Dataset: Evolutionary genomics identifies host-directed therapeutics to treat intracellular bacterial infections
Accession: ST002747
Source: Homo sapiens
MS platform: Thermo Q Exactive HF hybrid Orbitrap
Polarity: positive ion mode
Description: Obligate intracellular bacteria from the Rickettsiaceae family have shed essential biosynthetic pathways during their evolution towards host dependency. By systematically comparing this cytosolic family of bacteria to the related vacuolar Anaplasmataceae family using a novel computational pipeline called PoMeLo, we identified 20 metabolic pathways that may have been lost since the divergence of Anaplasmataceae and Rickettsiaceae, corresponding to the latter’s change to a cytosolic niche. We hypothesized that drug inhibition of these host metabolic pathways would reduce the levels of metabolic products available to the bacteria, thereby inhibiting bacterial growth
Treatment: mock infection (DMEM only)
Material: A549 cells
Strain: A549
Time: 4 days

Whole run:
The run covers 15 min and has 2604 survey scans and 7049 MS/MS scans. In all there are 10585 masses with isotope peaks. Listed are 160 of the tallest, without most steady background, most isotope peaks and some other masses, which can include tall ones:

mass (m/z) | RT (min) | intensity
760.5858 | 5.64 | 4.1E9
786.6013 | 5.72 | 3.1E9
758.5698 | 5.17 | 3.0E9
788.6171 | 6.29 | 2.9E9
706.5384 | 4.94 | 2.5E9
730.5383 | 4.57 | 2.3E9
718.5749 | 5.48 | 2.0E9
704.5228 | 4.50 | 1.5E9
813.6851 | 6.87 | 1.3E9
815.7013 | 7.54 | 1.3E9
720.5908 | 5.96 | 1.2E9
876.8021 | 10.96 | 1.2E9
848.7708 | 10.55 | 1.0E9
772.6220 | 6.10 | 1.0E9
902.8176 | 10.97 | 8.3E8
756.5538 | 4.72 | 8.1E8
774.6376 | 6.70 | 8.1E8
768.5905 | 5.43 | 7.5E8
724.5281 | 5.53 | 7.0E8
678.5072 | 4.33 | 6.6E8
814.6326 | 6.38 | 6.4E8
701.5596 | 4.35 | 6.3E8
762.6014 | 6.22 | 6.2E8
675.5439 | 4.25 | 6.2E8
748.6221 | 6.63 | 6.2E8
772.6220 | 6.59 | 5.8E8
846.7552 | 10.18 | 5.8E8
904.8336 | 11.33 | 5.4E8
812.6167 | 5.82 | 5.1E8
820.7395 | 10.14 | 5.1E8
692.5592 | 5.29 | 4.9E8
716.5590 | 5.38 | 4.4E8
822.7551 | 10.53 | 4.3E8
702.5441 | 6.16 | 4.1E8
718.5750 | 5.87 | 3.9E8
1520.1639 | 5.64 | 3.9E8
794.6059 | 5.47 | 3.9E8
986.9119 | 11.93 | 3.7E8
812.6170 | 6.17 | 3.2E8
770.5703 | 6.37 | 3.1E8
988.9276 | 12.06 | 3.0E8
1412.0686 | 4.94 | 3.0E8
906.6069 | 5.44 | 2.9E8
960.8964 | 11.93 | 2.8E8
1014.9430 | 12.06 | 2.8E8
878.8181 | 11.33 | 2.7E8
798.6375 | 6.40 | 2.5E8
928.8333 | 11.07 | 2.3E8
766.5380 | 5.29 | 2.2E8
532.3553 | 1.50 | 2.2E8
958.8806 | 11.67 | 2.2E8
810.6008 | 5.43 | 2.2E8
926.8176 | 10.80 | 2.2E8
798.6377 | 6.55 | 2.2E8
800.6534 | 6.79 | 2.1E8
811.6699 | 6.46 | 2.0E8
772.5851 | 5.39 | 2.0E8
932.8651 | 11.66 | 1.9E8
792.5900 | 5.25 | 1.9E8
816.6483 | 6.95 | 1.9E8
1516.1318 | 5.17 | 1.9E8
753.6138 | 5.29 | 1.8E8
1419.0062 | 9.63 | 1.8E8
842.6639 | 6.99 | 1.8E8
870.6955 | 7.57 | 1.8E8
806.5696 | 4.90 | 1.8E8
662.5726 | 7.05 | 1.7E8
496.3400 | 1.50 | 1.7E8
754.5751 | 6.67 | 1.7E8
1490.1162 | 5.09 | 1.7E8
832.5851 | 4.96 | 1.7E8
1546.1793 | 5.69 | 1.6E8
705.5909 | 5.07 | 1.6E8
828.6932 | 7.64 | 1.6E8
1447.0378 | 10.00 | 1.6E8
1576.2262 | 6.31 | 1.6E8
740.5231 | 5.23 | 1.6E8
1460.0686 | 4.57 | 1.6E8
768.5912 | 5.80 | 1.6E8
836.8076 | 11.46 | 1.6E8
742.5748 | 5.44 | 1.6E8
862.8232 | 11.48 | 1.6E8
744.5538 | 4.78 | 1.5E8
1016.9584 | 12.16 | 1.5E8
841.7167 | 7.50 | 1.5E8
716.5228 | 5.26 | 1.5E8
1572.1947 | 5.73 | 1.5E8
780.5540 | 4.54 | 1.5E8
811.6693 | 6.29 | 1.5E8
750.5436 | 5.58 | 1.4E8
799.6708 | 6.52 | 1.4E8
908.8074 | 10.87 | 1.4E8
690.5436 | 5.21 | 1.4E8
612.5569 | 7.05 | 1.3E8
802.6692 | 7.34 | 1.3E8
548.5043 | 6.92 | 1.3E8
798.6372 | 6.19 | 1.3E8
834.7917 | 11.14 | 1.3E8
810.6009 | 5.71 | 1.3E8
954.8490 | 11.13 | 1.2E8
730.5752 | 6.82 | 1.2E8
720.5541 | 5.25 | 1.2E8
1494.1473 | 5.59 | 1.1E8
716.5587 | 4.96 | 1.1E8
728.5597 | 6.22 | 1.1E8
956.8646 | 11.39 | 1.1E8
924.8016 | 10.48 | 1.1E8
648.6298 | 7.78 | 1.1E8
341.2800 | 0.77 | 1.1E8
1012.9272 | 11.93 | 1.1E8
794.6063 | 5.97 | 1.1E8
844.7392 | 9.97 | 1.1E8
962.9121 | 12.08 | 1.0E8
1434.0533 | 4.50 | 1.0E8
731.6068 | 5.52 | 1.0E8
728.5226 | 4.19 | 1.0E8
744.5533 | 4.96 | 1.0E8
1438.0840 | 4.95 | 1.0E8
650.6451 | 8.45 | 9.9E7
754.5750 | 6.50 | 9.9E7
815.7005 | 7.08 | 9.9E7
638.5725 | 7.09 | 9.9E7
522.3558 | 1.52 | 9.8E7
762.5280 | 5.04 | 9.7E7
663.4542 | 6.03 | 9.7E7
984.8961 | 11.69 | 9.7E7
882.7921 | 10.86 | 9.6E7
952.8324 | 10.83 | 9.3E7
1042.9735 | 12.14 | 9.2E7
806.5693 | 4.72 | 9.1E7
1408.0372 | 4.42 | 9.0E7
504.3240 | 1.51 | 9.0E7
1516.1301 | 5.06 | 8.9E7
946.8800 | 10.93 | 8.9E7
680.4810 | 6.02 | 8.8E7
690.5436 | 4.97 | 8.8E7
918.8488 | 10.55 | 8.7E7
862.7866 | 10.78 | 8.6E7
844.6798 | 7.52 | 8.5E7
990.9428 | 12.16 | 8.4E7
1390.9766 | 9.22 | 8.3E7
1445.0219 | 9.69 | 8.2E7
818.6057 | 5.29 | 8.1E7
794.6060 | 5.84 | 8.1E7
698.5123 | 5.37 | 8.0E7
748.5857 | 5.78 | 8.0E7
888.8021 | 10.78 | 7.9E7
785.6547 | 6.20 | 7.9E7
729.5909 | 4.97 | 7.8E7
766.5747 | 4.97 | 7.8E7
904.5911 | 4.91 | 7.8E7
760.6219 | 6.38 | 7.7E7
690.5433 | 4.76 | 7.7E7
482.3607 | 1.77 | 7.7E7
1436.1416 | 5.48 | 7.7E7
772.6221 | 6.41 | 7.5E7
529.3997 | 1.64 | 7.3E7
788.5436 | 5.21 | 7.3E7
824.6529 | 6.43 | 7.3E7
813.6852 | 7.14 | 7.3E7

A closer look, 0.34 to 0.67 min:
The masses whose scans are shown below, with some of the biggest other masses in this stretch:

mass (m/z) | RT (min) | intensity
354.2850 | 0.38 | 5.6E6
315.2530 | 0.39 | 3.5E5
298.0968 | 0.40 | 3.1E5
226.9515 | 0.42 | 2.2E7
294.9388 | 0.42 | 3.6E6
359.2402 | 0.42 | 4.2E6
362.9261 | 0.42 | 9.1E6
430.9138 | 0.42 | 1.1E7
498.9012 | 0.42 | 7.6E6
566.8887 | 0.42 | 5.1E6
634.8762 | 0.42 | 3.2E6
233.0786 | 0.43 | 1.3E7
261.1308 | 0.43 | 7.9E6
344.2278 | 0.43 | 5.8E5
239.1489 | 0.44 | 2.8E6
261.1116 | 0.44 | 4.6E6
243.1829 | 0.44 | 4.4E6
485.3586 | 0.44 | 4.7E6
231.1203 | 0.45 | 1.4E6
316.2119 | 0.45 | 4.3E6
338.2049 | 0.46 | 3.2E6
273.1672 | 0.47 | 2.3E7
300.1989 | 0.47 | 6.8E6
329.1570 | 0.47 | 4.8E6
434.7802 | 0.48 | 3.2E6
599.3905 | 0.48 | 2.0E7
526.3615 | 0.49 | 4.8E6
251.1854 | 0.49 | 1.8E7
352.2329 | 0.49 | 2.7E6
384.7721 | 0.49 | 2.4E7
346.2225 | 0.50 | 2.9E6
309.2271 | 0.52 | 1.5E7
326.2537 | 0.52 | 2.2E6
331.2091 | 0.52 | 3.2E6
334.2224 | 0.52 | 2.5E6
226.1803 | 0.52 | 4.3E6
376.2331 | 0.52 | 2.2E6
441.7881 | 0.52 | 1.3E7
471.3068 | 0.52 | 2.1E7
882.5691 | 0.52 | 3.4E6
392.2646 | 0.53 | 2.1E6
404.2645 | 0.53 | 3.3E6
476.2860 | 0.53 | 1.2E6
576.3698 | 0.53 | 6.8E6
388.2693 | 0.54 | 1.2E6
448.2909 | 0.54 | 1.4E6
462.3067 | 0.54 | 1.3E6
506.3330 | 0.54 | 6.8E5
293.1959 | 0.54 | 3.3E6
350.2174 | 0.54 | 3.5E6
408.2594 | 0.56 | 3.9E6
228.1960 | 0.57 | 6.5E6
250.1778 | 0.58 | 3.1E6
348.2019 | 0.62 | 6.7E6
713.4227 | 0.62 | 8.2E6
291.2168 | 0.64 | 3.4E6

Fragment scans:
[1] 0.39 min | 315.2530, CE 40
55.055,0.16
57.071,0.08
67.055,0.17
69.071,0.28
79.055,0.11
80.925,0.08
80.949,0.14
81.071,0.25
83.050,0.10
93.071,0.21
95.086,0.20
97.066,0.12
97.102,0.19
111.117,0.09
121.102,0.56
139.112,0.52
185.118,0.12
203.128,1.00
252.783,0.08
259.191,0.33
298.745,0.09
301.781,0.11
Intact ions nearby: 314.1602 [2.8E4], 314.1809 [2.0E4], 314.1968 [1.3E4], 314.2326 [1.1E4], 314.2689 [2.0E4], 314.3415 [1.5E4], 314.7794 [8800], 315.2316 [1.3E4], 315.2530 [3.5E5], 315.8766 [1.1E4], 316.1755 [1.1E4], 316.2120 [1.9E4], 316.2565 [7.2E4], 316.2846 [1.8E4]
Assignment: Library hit: Dibutyl sebacate; C18H34O4; [M+H]+; C(CCCCCCC(=O)OCCCC)CC(=O)OCCCC.
Fragment ions: m/z 185.118 C10H17O3+; m/z 139.112 C9H15O+; m/z 121.102 C9H13+; m/z 111.117 C8H15+; m/z 97.102 C7H13+; m/z 97.066 C6H9O+; m/z 95.086 C7H11+; m/z 93.071 C7H9+; m/z 83.050 C5H7O+; m/z 81.071 C6H9+; m/z 79.055 C6H7+; m/z 69.071 C5H9+; m/z 67.055 C5H7+; m/z 57.071 C4H9+ (*CCCC); m/z 55.055 C4H7+

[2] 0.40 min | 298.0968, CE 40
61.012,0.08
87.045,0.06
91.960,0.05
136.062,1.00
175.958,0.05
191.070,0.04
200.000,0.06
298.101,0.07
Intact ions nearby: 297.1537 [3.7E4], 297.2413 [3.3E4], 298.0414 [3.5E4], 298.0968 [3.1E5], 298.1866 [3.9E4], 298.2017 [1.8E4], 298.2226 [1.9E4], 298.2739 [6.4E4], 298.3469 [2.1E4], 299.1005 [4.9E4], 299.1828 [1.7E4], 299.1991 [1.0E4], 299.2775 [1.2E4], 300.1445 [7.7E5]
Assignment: Best structure, with high confidence: 5'-methylthioadenosine, CSCC1OC(n2cnc3c(N)ncnc32)C(O)C1O (C11H15N5O3S, [M+H]+). (p = 0.93). Class: 5'-deoxyribonucleosides.
Fragment ions: m/z 298.101 C11H16N5O3S+ precursor; m/z 136.062 C5H6N5+ protonated adenine; m/z 87.045 C4H7O2+; m/z 61.012 C2H5S+
Possible structures for C11H15N5O3S [M+H]+ (probability): 0.93 5'-methylthioadenosine, CSCC1OC(n2cnc3c(N)ncnc32)C(O)C1O; 0.07 something else

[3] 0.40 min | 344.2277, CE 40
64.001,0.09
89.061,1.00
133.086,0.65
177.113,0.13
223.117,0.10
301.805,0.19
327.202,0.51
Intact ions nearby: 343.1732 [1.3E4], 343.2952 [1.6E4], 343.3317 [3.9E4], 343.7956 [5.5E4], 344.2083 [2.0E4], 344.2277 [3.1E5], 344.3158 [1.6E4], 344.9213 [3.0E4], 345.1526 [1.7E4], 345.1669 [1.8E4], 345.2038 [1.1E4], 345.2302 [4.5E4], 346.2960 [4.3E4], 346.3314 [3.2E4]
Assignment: Best structure, with high confidence: heptaethylene glycol, OCCOCCOCCOCCOCCOCCOCCO (C14H30O8, [M+NH4]+). (p = 0.94). Class: Organooxygen compounds.
Fragment ions: m/z 177.113 C8H17O4+ (*CCOCCOCCOCCO); m/z 133.086 C6H13O3+ (*CCOCCOCCO); m/z 89.061 C4H9O2+ (*CCOCCO)
Possible structures for C14H30O8 [M+NH4]+ (probability): 0.94 heptaethylene glycol, OCCOCCOCCOCCOCCOCCOCCO; 0.06 something else

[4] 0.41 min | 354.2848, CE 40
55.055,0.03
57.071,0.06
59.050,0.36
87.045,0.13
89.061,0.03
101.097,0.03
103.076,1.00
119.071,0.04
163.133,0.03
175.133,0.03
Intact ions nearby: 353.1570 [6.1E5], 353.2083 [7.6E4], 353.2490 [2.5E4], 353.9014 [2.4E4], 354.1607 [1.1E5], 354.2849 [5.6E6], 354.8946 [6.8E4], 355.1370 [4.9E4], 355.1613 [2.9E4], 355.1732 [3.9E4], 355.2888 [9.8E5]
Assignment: C17H40NO6+; most likely C17H36O6 as [M+NH4]+. No structure assigned. (p = 0.95).
Fragment ions: m/z 103.076 C5H11O2+; m/z 87.045 C4H7O2+; m/z 59.050 C3H7O+; m/z 57.071 C4H9+
Possible structures for C17H36O6 [M+NH4]+ (probability): 0.38 CCCCOCCOCCOCOCCOCCOCCCC; 0.62 something else

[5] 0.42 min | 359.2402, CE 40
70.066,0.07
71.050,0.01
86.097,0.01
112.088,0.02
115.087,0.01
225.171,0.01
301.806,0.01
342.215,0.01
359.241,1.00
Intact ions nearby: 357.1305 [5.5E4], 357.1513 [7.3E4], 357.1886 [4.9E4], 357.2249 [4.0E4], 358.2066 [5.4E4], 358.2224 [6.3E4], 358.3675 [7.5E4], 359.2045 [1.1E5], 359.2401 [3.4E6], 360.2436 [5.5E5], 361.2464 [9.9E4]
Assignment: C15H31N6O4+; most likely C15H30N6O4 as [M+H]+. No structure assigned. (p = 0.97).
Fragment ions: m/z 359.241 C15H31N6O4+ precursor; m/z 342.215 C15H28N5O4+; m/z 115.087 C5H11N2O+; m/z 112.088 C5H10N3+; m/z 86.097 C5H12N+; m/z 71.050 C4H7O+; m/z 70.066 C4H8N+
Possible structures for C15H30N6O4 [M+H]+ (probability): 0.07 Arg-Ile-Ala, CCC(C)C(NC(=O)C(N)CCCN=C(N)N)C(=O)NC(C)C(=O)O; 0.04 Arg-Leu-Ala, CC(C)CC(NC(=O)C(N)CCCN=C(N)N)C(=O)NC(C)C(=O)O; 0.89 something else

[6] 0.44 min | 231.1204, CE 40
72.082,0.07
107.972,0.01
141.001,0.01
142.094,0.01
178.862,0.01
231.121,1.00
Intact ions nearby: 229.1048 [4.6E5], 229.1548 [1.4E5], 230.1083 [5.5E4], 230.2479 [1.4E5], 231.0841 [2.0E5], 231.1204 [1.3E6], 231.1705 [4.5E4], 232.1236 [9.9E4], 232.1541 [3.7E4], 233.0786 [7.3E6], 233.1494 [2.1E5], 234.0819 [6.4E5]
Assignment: No confident match or formula.

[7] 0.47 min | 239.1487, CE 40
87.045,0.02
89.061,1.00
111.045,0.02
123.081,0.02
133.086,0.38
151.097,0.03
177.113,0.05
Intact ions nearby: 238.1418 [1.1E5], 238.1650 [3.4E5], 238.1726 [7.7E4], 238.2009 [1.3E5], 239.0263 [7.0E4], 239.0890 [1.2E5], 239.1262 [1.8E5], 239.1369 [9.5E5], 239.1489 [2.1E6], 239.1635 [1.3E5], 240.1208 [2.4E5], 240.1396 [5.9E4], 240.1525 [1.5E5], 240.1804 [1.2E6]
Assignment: Ion formula C10H23O6+; adduct and structure open. (p = 1.00). Class: Organooxygen compounds. May be an in-source fragment.
Fragment ions: m/z 177.113 C8H17O4+; m/z 133.086 C6H13O3+; m/z 89.061 C4H9O2+

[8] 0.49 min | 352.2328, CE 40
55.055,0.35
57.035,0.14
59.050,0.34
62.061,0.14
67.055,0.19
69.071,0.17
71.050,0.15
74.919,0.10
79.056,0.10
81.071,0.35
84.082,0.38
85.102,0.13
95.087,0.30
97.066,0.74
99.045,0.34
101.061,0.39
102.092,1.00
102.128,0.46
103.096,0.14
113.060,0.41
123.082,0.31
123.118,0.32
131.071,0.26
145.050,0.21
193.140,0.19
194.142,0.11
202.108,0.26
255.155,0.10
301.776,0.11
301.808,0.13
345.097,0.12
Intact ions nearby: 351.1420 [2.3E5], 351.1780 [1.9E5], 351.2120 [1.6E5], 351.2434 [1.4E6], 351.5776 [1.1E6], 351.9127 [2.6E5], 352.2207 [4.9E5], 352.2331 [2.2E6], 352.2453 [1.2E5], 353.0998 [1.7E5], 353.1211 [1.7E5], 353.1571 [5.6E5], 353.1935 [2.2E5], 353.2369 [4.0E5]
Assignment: Ion formula C16H34NO7+; adduct and structure open. This ion alone may not settle the call. (p = 0.92).
Fragment ions: m/z 145.050 C6H9O4+; m/z 131.071 C6H11O3+; m/z 123.118 C9H15+; m/z 123.082 C8H11O+; m/z 113.060 C6H9O2+; m/z 102.128 C6H16N+; m/z 102.092 C5H12NO+; m/z 101.061 C5H9O2+; m/z 99.045 C5H7O2+; m/z 97.066 C6H9O+; m/z 95.087 C7H11+; m/z 85.102 C6H13+; m/z 84.082 C5H10N+; m/z 81.071 C6H9+; m/z 79.056 C6H7+; m/z 71.050 C4H7O+; m/z 69.071 C5H9+; m/z 67.055 C5H7+; m/z 62.061 C2H8NO+; m/z 59.050 C3H7O+; m/z 57.035 C3H5O+; m/z 55.055 C4H7+

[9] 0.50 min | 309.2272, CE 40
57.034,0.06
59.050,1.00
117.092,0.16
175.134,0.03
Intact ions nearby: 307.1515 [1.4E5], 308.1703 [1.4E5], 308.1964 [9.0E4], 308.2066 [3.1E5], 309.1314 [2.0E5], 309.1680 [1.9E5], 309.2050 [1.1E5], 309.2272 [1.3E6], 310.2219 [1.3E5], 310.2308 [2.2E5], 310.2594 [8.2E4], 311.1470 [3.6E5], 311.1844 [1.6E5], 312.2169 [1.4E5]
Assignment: Ion formula C15H33O6+; adduct and structure open. (p = 1.00).
Fragment ions: m/z 117.092 C6H13O2+; m/z 59.050 C3H7O+; m/z 57.034 C3H5O+

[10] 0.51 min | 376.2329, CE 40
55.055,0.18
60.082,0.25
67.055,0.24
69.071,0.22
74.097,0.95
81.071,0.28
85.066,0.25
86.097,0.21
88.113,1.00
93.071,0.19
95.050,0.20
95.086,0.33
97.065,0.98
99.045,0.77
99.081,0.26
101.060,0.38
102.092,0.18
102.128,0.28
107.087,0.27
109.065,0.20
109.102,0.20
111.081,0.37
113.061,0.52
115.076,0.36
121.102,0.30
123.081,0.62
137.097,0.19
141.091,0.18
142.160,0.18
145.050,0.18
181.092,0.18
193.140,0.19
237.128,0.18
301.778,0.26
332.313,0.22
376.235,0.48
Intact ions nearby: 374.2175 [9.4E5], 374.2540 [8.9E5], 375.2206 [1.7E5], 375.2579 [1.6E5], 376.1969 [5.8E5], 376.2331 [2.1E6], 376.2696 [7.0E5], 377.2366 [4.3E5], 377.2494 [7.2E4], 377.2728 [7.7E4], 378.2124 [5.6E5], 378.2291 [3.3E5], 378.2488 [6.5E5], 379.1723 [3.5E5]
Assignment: Ion formula C18H34NO7+; adduct and structure open. (p = 0.94).
Fragment ions: m/z 376.235 C18H34NO7+ precursor; m/z 145.050 C6H9O4+; m/z 141.091 C8H13O2+; m/z 137.097 C9H13O+; m/z 123.081 C8H11O+; m/z 121.102 C9H13+; m/z 115.076 C6H11O2+; m/z 113.061 C6H9O2+; m/z 111.081 C7H11O+; m/z 109.102 C8H13+; m/z 109.065 C7H9O+; m/z 107.087 C8H11+; m/z 101.060 C5H9O2+; m/z 99.081 C6H11O+; m/z 99.045 C5H7O2+; m/z 97.065 C6H9O+; m/z 95.086 C7H11+; m/z 95.050 C6H7O+; m/z 93.071 C7H9+; m/z 85.066 C5H9O+; m/z 81.071 C6H9+; m/z 69.071 C5H9+; m/z 67.055 C5H7+; m/z 55.055 C4H7+

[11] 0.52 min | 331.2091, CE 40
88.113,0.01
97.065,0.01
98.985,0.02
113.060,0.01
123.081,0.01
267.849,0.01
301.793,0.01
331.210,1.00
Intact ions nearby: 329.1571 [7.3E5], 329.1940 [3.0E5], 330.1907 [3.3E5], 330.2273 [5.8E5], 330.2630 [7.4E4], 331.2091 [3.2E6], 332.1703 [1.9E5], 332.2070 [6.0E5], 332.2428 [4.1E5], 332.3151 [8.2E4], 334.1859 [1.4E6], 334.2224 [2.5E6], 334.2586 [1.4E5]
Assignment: Comes out with scan 9, and the two masses fit one molecule, C15H32O6, as [M+H]+ there and [M+Na]+ here. Tentatively PPG (5), CC(O)COC(C)COC(C)COC(C)COC(C)CO (C15H32O6, [M+Na]+). This ion alone may not settle the call. (p = 0.65).
Fragment ions: m/z 331.210 C15H32NaO6+ precursor; m/z 123.081 C8H11O+; m/z 113.060 C6H9O2+; m/z 97.065 C6H9O+

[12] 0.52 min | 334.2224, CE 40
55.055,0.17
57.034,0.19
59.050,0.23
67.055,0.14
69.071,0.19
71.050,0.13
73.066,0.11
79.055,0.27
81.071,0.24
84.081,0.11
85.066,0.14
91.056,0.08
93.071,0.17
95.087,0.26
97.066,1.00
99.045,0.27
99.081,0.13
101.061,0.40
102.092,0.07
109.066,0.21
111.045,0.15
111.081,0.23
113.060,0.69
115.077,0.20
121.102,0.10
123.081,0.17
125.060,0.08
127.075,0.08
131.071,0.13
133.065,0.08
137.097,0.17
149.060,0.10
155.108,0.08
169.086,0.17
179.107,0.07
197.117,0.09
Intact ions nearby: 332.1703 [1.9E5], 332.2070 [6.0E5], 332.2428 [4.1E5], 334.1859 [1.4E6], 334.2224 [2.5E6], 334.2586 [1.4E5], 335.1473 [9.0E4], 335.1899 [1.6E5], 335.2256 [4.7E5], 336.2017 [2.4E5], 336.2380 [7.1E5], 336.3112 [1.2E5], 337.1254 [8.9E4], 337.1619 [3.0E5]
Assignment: C16H32NO6+; most likely C16H28O6 as [M+NH4]+. No structure assigned. (p = 0.93).
Fragment ions: m/z 169.086 C9H13O3+; m/z 155.108 C9H15O2+; m/z 149.060 C9H9O2+; m/z 137.097 C9H13O+; m/z 133.065 C9H9O+; m/z 131.071 C6H11O3+; m/z 125.060 C7H9O2+; m/z 123.081 C8H11O+; m/z 121.102 C9H13+; m/z 115.077 C6H11O2+; m/z 113.060 C6H9O2+; m/z 111.081 C7H11O+; m/z 111.045 C6H7O2+; m/z 109.066 C7H9O+; m/z 101.061 C5H9O2+; m/z 99.081 C6H11O+; m/z 99.045 C5H7O2+; m/z 97.066 C6H9O+; m/z 95.087 C7H11+; m/z 93.071 C7H9+; m/z 91.056 C7H7+; m/z 85.066 C5H9O+; m/z 81.071 C6H9+; m/z 79.055 C6H7+; m/z 73.066 C4H9O+; m/z 71.050 C4H7O+; m/z 69.071 C5H9+; m/z 67.055 C5H7+; m/z 59.050 C3H7O+; m/z 57.034 C3H5O+; m/z 55.055 C4H7+

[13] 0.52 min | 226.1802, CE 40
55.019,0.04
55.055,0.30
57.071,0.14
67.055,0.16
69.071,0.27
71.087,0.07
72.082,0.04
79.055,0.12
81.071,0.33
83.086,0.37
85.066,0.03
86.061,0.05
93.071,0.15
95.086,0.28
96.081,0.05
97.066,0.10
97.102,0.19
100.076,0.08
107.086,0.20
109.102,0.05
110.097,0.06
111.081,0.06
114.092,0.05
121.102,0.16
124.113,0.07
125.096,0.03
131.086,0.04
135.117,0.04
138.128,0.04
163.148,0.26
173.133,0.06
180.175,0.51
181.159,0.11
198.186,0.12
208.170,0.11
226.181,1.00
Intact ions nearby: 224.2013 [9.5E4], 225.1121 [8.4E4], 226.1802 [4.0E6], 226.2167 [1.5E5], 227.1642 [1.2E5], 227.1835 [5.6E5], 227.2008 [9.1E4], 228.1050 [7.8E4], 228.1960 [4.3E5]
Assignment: Ion formula C13H24NO2+; adduct and structure open. (p = 0.99).
Fragment ions: m/z 226.181 C13H24NO2+ precursor; m/z 181.159 C12H21O+; m/z 180.175 C12H22N+; m/z 173.133 C13H17+; m/z 163.148 C12H19+; m/z 138.128 C9H16N+; m/z 135.117 C10H15+; m/z 131.086 C10H11+; m/z 125.096 C8H13O+; m/z 124.113 C8H14N+; m/z 121.102 C9H13+; m/z 114.092 C6H12NO+; m/z 111.081 C7H11O+; m/z 110.097 C7H12N+; m/z 109.102 C8H13+; m/z 107.086 C8H11+; m/z 100.076 C5H10NO+; m/z 97.102 C7H13+; m/z 97.066 C6H9O+; m/z 96.081 C6H10N+; m/z 95.086 C7H11+; m/z 93.071 C7H9+; m/z 86.061 C4H8NO+; m/z 85.066 C5H9O+; m/z 83.086 C6H11+; m/z 81.071 C6H9+; m/z 79.055 C6H7+; m/z 72.082 C4H10N+; m/z 71.087 C5H11+; m/z 69.071 C5H9+; m/z 67.055 C5H7+; m/z 57.071 C4H9+; m/z 55.055 C4H7+; m/z 55.019 C3H3O+
Possible structures for C13H25NO3 [M+H-H2O]+ (probability): 0.11 13-amino-13-oxotridecanoic acid, NC(=O)CCCCCCCCCCCC(=O)O (in silico); 0.89 something else

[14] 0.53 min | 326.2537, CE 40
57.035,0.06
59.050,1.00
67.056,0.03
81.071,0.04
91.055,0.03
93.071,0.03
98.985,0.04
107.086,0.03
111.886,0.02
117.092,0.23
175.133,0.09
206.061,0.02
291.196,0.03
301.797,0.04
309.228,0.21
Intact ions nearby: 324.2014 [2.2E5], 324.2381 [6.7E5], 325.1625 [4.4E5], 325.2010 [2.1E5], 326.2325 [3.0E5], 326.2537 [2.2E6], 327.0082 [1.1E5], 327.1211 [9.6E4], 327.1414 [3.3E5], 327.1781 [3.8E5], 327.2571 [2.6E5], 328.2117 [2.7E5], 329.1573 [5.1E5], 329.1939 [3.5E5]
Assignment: Appears at about the same time as scan 11, and together they fit one molecule, C15H32O6, as [M+Na]+ there and [M+NH4]+ here. Tentatively PPG (5), CC(O)COC(C)COC(C)COC(C)COC(C)CO (C15H32O6, [M+NH4]+). (p = 0.70).
Fragment ions: m/z 175.133 C9H19O3+; m/z 117.092 C6H13O2+; m/z 59.050 C3H7O+; m/z 57.035 C3H5O+
Possible structures for C15H32O6 [M+NH4]+ (probability): 0.70 PPG (5), CC(O)COC(C)COC(C)COC(C)COC(C)CO; 0.09 OCCCOCCCOCCCOCCCOCCCO; 0.03 CC(O)COCC(C)OC(C)COCC(C)OC(C)CO; 0.18 something else

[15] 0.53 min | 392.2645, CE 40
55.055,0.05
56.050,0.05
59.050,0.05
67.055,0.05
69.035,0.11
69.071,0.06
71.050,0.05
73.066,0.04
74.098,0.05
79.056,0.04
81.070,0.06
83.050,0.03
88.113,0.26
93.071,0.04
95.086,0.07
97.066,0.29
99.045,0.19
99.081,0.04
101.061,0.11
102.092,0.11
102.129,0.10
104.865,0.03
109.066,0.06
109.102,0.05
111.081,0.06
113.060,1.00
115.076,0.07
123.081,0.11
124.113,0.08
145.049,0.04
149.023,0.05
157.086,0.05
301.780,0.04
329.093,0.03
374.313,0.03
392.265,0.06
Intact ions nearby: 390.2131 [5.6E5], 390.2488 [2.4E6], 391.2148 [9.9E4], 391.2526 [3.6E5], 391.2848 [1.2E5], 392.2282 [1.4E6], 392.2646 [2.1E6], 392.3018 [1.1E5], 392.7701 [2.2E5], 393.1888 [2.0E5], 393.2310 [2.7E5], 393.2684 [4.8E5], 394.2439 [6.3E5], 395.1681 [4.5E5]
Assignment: Ion formula C19H38NO7+; adduct and structure open. (p = 0.95).
Fragment ions: m/z 392.265 C19H38NO7+ precursor; m/z 157.086 C8H13O3+; m/z 149.023 C8H5O3+; m/z 123.081 C8H11O+; m/z 115.076 C6H11O2+; m/z 113.060 C6H9O2+; m/z 111.081 C7H11O+; m/z 109.102 C8H13+; m/z 109.066 C7H9O+; m/z 101.061 C5H9O2+; m/z 99.081 C6H11O+; m/z 99.045 C5H7O2+; m/z 97.066 C6H9O+; m/z 95.086 C7H11+; m/z 81.070 C6H9+; m/z 73.066 C4H9O+; m/z 71.050 C4H7O+; m/z 69.071 C5H9+; m/z 69.035 C4H5O+; m/z 67.055 C5H7+; m/z 59.050 C3H7O+; m/z 55.055 C4H7+

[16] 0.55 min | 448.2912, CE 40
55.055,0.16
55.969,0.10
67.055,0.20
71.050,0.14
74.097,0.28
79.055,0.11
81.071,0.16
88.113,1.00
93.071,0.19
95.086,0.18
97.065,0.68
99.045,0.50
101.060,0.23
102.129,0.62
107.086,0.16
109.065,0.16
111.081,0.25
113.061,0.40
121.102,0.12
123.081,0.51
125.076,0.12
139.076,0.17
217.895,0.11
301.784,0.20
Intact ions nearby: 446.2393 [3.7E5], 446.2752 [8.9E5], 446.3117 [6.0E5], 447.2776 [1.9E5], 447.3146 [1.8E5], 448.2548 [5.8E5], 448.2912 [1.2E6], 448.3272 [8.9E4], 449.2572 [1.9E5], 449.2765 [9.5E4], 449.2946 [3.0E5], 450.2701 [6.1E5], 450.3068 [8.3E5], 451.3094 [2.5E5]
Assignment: Ion formula C22H42NO8+; adduct and structure open. (p = 0.93).
Fragment ions: m/z 139.076 C8H11O2+; m/z 123.081 C8H11O+; m/z 121.102 C9H13+; m/z 113.061 C6H9O2+; m/z 111.081 C7H11O+; m/z 109.065 C7H9O+; m/z 107.086 C8H11+; m/z 101.060 C5H9O2+; m/z 99.045 C5H7O2+; m/z 97.065 C6H9O+; m/z 95.086 C7H11+; m/z 93.071 C7H9+; m/z 81.071 C6H9+; m/z 79.055 C6H7+; m/z 71.050 C4H7O+; m/z 67.055 C5H7+; m/z 55.055 C4H7+

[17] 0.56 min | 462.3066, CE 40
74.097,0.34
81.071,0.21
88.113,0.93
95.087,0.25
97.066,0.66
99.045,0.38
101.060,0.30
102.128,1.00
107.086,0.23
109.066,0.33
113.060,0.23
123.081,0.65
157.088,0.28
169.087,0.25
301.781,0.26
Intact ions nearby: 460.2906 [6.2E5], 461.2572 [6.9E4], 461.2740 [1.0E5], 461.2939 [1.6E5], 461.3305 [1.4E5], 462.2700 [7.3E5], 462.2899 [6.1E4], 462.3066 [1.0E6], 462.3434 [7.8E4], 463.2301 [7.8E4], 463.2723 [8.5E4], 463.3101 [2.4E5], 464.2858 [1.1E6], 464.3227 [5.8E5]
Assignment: Precursor ion composition C23H44NO8+; no structure assigned.
Fragment ions: m/z 169.087 C9H13O3+; m/z 157.088 C8H13O3+; m/z 123.081 C8H11O+; m/z 113.060 C6H9O2+; m/z 109.066 C7H9O+; m/z 107.086 C8H11+; m/z 101.060 C5H9O2+; m/z 99.045 C5H7O2+; m/z 97.066 C6H9O+; m/z 95.087 C7H11+; m/z 81.071 C6H9+

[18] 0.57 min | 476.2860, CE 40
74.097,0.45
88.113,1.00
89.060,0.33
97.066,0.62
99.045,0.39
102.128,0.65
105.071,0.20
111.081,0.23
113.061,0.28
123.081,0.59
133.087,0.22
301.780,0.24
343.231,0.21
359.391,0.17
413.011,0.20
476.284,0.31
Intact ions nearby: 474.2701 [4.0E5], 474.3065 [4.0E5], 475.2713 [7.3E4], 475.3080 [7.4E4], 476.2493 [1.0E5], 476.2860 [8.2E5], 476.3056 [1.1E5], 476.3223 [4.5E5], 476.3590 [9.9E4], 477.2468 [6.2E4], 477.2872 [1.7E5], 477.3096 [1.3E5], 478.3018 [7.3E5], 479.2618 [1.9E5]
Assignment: Formula only (level 4): ion C23H42NO9+; adduct uncertain.
Fragment ions: m/z 476.284 C23H42NO9+ precursor; m/z 133.087 C6H13O3+; m/z 123.081 C8H11O+; m/z 113.061 C6H9O2+; m/z 111.081 C7H11O+; m/z 105.071 C8H9+; m/z 99.045 C5H7O2+; m/z 97.066 C6H9O+; m/z 89.060 C4H9O2+

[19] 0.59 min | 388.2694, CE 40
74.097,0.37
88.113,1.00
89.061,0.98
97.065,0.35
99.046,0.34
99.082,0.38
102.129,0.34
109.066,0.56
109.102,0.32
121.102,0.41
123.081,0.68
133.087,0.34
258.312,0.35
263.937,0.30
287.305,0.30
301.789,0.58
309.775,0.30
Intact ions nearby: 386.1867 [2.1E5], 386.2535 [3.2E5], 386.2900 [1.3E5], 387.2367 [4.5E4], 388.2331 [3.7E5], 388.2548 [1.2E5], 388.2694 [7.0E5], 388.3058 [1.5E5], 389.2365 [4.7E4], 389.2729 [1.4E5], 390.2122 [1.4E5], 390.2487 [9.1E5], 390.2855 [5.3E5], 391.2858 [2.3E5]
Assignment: Best ion formula, uncertain: C20H38NO6+. (p = 0.54).
Fragment ions: m/z 133.087 C6H13O3+; m/z 123.081 C8H11O+; m/z 121.102 C9H13+; m/z 109.102 C8H13+; m/z 109.066 C7H9O+; m/z 102.129 C6H16N+; m/z 99.082 C6H11O+; m/z 99.046 C5H7O2+; m/z 97.065 C6H9O+; m/z 89.061 C4H9O2+; m/z 88.113 C5H14N+; m/z 74.097 C4H12N+

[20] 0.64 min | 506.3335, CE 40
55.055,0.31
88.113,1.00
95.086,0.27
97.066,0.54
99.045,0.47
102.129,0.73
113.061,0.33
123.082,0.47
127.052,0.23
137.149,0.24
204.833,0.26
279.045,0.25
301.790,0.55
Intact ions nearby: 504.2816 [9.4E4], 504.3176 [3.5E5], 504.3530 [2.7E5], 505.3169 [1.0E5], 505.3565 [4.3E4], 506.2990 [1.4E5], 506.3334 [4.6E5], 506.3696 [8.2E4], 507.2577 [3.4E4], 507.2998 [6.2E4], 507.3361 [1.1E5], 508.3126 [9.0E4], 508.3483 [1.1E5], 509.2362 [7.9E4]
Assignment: By mass alone: 123.082 C8H11O+, 113.061 C6H9O2+, 102.129 C6H16N+, 99.045 C5H7O2+, 97.066 C6H9O+, 95.086 C7H11+, 88.113 C5H14N+, 55.055 C4H7+.

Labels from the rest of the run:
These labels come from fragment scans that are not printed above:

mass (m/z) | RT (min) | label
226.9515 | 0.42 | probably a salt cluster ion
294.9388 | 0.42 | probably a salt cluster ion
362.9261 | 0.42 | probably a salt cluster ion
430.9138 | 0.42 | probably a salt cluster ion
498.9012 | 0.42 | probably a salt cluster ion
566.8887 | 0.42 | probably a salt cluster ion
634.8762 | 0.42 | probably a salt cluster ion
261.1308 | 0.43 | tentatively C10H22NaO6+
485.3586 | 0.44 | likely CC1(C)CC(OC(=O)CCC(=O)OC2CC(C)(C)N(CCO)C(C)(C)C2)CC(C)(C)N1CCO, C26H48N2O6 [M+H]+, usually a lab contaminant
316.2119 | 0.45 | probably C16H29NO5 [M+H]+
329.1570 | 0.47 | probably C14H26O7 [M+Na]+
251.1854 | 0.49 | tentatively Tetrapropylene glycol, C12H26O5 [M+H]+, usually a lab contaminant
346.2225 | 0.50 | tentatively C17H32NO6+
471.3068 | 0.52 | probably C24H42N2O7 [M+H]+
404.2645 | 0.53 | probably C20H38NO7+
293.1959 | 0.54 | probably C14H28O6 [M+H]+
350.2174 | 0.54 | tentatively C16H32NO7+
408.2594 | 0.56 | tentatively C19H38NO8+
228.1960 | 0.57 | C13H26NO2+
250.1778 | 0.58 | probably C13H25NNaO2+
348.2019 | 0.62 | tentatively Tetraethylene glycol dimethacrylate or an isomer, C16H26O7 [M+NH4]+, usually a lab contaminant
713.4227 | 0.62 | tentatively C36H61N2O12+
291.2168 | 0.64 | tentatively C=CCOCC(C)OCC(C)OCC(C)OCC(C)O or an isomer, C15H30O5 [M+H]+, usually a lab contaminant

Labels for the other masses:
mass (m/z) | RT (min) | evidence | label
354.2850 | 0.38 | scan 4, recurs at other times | probably C17H36O6 [M+NH4]+ (perhaps background, or a peak's tail)
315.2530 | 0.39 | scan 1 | putatively Dibutyl sebacate, C18H34O4 [M+H]+, usually a lab contaminant
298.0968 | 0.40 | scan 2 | 5'-methylthioadenosine, C11H15N5O3S [M+H]+
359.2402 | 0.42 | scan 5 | probably C15H30N6O4 [M+H]+
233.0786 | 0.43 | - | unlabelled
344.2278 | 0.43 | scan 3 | heptaethylene glycol, C14H30O8 [M+NH4]+, usually a lab contaminant
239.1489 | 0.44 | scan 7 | C10H23O6+
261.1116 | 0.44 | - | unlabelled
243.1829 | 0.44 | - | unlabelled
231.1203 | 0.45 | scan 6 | unlabelled
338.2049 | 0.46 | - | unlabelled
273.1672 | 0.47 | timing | probably [M+Na]+ of the molecule that gives 251.1854 (tentatively Tetrapropylene glycol), usually a lab contaminant
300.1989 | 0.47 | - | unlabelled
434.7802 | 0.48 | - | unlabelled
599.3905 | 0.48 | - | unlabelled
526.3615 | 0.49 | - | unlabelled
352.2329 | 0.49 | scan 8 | probably C16H34NO7+
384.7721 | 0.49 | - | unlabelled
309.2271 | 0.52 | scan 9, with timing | probably [M+H]+ of the molecule that gives 331.2091 (tentatively PPG (5)), usually a lab contaminant
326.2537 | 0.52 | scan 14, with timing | probably [M+NH4]+ of the molecule that gives 331.2091 (tentatively PPG (5)), usually a lab contaminant
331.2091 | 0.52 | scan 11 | tentatively PPG (5), C15H32O6 [M+Na]+, usually a lab contaminant
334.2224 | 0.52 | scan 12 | probably C16H28O6 [M+NH4]+
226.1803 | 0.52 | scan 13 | C13H24NO2+
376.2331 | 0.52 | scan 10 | C18H34NO7+
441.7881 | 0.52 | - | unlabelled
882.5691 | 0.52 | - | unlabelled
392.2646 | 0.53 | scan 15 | C19H38NO7+
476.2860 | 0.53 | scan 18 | C23H42NO9+
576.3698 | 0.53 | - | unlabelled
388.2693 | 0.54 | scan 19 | tentatively C20H38NO6+
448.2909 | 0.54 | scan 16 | C22H42NO8+
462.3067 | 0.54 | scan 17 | C23H44NO8+
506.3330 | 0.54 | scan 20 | unlabelled

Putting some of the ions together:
- At 0.49 min, 2 masses probably come from one molecule, tentatively Tetrapropylene glycol (C12H26O5), usually a lab contaminant: 251.1854 [M+H]+ and 273.1672 [M+Na]+.
- At 0.52 min, 3 masses probably come from one molecule, tentatively PPG (5) (C15H32O6), usually a lab contaminant: 331.2091 [M+Na]+, 309.2271 [M+H]+ and 326.2537 [M+NH4]+.